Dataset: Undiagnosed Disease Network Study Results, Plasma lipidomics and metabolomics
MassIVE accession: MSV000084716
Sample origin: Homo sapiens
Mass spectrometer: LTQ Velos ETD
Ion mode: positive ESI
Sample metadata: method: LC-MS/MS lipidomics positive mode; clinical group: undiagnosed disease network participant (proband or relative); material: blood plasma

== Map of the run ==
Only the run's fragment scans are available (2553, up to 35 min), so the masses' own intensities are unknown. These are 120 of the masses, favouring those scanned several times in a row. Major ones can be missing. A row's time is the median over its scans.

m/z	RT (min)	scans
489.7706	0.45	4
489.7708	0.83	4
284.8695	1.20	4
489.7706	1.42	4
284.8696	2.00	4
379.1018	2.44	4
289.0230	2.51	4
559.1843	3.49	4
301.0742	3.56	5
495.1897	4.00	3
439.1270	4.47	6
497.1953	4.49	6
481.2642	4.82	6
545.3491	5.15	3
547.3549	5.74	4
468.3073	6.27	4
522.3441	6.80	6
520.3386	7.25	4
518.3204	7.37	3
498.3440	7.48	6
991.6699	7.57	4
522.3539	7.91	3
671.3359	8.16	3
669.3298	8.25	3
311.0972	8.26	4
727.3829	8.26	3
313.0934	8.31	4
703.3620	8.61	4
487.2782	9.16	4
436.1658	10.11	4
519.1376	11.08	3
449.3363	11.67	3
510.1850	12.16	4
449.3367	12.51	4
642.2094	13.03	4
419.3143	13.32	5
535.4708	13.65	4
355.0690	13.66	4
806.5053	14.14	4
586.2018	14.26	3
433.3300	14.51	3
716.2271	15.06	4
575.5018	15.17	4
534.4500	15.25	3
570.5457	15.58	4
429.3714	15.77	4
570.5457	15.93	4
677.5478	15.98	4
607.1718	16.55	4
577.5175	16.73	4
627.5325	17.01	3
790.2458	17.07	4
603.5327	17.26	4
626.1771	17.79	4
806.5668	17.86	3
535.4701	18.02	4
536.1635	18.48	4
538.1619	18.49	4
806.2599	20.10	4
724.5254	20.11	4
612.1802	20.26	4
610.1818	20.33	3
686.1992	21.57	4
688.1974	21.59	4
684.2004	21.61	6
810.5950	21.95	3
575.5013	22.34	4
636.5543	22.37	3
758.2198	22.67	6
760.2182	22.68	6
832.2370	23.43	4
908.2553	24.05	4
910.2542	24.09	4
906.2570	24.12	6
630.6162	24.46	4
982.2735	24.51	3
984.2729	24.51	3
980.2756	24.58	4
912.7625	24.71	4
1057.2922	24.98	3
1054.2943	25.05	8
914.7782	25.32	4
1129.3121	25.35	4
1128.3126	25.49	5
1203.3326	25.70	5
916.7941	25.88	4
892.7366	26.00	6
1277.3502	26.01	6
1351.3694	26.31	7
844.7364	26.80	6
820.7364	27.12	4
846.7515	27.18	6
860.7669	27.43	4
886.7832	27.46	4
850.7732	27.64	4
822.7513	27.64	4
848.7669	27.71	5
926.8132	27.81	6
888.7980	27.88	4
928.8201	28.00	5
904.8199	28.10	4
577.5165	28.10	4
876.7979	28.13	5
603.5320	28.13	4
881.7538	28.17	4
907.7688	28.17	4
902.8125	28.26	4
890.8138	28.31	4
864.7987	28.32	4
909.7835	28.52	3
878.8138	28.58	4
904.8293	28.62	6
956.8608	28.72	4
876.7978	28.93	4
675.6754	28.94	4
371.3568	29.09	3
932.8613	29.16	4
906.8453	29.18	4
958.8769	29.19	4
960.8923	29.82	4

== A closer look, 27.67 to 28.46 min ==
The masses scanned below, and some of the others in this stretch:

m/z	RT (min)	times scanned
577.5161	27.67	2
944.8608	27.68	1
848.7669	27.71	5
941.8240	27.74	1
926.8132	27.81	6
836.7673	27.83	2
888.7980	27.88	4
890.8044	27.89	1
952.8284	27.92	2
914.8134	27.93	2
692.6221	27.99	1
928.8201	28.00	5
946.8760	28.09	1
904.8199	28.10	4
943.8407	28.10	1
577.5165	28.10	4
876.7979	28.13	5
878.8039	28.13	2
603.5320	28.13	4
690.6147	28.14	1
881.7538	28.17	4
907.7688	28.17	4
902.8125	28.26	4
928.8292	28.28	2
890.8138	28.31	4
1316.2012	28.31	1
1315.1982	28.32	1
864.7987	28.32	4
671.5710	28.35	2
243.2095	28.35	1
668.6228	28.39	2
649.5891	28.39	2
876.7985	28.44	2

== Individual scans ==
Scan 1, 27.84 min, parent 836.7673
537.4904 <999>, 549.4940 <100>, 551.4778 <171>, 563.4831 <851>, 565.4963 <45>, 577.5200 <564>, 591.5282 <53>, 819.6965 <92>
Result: Best ion formula, uncertain: C52H102NO6+.

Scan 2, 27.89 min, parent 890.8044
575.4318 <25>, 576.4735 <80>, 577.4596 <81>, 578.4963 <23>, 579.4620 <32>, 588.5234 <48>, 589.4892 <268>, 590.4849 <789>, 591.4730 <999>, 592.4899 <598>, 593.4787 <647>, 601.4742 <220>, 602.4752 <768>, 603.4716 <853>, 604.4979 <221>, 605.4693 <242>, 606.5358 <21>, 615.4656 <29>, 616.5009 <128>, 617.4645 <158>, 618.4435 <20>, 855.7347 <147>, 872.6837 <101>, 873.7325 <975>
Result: Best ion formula, uncertain: C56H106NO6+. The selected precursor is its M+2 isotope peak.

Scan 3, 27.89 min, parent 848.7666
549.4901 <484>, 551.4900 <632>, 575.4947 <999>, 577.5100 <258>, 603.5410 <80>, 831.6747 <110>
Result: Ion formula C53H102NO6+; adduct and structure open. This scan alone may not settle the call.

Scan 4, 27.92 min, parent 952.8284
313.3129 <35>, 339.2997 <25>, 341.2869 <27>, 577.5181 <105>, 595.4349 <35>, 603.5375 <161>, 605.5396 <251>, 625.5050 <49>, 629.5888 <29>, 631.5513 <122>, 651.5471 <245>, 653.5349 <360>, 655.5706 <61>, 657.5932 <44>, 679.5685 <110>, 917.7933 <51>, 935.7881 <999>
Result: Best ion formula, uncertain: C61H110NO6+. This scan alone may not settle the call.

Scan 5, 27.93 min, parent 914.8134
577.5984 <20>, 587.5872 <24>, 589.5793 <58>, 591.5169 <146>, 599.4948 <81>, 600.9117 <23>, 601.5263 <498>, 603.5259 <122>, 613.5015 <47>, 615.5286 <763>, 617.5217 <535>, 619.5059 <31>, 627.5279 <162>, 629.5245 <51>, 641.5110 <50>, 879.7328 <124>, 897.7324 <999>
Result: Ion formula C58H108NO6+; adduct and structure open.

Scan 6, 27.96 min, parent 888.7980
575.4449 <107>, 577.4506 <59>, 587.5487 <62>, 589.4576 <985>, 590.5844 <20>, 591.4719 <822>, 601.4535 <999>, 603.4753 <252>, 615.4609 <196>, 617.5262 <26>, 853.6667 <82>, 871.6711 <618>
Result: Best ion formula, uncertain: C56H106NO6+. Some main peaks are unassigned, so the spectrum may be mixed.

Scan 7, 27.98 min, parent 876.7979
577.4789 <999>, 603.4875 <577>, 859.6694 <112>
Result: Ion formula C55H106NO6+; adduct and structure open. This scan alone may not settle the call.

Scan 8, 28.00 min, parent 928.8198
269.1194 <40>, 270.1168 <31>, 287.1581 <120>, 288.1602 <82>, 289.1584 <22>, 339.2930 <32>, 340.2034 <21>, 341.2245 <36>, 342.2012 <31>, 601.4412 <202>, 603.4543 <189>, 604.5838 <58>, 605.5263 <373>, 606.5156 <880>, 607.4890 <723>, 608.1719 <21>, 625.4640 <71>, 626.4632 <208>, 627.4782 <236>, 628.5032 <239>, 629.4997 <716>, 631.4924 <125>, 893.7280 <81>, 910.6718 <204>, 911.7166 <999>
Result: Ion formula C59H108NO6+; adduct and structure open. The selected precursor is its M+2 isotope peak.

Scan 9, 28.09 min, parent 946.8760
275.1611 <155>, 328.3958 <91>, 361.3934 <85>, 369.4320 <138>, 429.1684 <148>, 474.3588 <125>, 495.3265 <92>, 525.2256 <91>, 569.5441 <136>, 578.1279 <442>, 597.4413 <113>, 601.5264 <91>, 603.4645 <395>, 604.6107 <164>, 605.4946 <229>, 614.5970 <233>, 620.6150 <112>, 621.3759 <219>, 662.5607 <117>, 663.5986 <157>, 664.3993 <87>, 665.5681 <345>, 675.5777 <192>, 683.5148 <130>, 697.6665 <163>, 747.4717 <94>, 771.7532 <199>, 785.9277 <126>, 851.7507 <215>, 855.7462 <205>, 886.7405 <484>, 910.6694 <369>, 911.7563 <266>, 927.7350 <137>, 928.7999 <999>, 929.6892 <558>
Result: Best ion formula, uncertain: C60H116NO6+. Some main peaks are unassigned, so the spectrum may be mixed.

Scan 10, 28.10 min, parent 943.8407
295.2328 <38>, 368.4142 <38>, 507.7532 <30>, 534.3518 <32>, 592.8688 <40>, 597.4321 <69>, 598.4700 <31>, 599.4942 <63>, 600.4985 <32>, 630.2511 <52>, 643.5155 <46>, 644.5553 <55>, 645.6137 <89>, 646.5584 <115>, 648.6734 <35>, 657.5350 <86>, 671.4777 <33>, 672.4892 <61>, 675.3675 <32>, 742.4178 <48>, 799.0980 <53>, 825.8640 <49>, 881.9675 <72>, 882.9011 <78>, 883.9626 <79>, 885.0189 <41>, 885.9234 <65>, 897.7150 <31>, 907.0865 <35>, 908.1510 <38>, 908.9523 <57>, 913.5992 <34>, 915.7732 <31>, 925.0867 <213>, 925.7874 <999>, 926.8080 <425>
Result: Best ion formula, uncertain: C59H111N2O6+. This ion alone may not settle the call.

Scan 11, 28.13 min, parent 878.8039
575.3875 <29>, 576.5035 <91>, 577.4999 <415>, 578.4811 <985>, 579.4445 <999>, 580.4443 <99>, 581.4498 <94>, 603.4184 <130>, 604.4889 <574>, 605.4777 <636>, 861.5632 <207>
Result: Best ion formula, uncertain: C55H106NO6+. The selected precursor is its M+2 isotope peak.

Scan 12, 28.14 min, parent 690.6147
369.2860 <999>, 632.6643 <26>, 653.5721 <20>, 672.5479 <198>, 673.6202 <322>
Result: Best ion formula, uncertain: C47H80NO2+. This scan alone may not settle the call. Some main peaks are unassigned, so the spectrum may be mixed.

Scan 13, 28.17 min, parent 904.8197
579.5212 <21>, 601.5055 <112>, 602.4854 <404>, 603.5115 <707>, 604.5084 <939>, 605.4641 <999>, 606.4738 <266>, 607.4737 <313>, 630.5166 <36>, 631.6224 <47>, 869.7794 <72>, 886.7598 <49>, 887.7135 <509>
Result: Best ion formula, uncertain: C57H108NO6+. The selected precursor is its M+2 isotope peak.

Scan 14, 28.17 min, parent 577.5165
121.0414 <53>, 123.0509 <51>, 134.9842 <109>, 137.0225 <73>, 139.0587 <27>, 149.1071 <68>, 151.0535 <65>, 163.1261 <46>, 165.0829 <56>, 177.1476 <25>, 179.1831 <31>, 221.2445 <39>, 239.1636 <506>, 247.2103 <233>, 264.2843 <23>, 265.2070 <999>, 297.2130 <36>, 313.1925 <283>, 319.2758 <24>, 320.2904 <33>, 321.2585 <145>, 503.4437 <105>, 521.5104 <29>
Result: Ion formula C37H69O4+; adduct and structure open. This scan alone may not settle the call.

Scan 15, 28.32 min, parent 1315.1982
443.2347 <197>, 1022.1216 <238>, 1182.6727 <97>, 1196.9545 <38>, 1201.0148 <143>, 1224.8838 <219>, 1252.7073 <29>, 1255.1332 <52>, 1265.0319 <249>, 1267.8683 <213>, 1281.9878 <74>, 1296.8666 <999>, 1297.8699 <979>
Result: Ion formula C90H156NO4+; adduct and structure open. This ion alone may not settle the call. Some main peaks are unassigned, so the spectrum may be mixed.

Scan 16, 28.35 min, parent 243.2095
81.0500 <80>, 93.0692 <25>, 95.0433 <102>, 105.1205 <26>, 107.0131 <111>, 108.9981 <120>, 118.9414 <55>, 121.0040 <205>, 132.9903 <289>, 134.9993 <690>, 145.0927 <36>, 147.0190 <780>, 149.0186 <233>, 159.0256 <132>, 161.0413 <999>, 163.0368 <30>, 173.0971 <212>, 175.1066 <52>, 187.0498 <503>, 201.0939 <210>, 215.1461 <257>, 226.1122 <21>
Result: Ion formula C18H27+; adduct and structure open. This scan alone may not settle the call. Some main peaks are unassigned, so the spectrum may be mixed.

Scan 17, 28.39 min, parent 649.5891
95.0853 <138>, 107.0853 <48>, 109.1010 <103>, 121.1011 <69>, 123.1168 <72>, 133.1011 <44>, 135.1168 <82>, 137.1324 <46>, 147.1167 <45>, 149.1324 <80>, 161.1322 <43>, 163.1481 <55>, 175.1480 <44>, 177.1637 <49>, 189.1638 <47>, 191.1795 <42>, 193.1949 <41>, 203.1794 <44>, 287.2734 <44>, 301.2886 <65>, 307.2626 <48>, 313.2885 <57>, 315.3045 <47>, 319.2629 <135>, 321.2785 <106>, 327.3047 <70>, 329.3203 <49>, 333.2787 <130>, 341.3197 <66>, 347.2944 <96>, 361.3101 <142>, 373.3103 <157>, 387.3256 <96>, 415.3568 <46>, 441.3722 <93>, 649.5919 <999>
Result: Best ion formula, uncertain: C45H77O2+. Estimated probability 0.77.
Peak formulas, by exact mass: 95.0853: C7H11+; 107.0853: C8H11+; 109.1010: C8H13+; 121.1011: C9H13+; 123.1168: C9H15+; 133.1011: C10H13+; 135.1168: C10H15+; 137.1324: C10H17+; 147.1167: C11H15+; 149.1324: C11H17+; 161.1322: C12H17+; 163.1481: C12H19+; 175.1480: C13H19+; 177.1637: C13H21+; 189.1638: C14H21+; 191.1795: C14H23+; 193.1949: C14H25+; 203.1794: C15H23+; 287.2734: C21H35+; 301.2886: C22H37+; 307.2626: C20H35O2+; 313.2885: C23H37+; 315.3045: C23H39+; 319.2629: C21H35O2+; 321.2785: C21H37O2+; 327.3047: C24H39+; 329.3203: C24H41+; 333.2787: C22H37O2+; 341.3197: C25H41+; 347.2944: C23H39O2+; 361.3101: C24H41O2+; 373.3103: C25H41O2+; 387.3256: C26H43O2+; 415.3568: C28H47O2+; 441.3722: C30H49O2+; 649.5919: precursor

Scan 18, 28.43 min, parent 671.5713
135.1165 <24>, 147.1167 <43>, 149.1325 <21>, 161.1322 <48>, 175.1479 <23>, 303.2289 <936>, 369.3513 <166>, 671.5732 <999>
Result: A weak lead: CE 18:2, C45H76O2, [M+Na]+. Estimated probability 0.58.
Peak formulas, by exact mass: 147.1167: C11H15+; 161.1322: C12H17+; 303.2289: C18H32NaO2+; 369.3513: C27H45+; 671.5732: precursor

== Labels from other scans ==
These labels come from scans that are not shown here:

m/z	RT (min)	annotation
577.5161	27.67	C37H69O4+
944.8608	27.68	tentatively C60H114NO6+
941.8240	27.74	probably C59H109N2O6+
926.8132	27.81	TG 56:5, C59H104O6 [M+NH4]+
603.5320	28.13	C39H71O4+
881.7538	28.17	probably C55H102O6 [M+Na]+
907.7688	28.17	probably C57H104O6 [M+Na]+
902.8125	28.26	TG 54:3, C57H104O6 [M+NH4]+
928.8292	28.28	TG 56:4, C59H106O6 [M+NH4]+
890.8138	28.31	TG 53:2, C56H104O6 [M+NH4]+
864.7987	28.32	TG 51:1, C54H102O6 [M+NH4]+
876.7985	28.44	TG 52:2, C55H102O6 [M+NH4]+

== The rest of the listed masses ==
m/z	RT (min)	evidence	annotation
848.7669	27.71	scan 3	probably C53H102NO6+
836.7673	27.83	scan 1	tentatively C52H102NO6+
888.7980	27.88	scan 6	tentatively C56H106NO6+ (the spectrum may be mixed)
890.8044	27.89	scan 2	perhaps an isotope peak of C56H106NO6+
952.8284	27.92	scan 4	tentatively C61H110NO6+
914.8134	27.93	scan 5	probably C58H108NO6+
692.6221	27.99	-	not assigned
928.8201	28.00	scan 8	perhaps an isotope peak of C59H108NO6+
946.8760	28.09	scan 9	tentatively C60H116NO6+ (the spectrum may be mixed)
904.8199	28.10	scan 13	perhaps an isotope peak of C57H108NO6+
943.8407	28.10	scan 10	tentatively C59H111N2O6+
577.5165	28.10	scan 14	probably C37H69O4+
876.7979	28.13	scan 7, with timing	probably [M+NH4]+ of the molecule that gives 881.7538 (C55H102O6)
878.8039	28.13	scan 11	perhaps an isotope peak of C55H106NO6+
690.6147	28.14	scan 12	tentatively C47H80NO2+ (the spectrum may be mixed)
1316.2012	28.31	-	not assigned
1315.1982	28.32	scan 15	probably C90H156NO4+ (the spectrum may be mixed)
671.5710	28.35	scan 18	tentatively CE 18:2, C45H76O2 [M+Na]+
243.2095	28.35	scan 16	probably C18H27+ (the spectrum may be mixed)
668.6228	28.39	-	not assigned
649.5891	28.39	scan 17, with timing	probably [M+H]+ of the molecule that gives 671.5710 (tentatively CE 18:2)

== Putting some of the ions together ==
- At 28.17 min, 2 masses probably come from one molecule, C55H102O6: 881.7538 [M+Na]+ and 876.7979 [M+NH4]+.
- At 28.35 min, 2 masses probably come from one molecule, tentatively CE 18:2 (C45H76O2): 671.5710 [M+Na]+ and 649.5891 [M+H]+.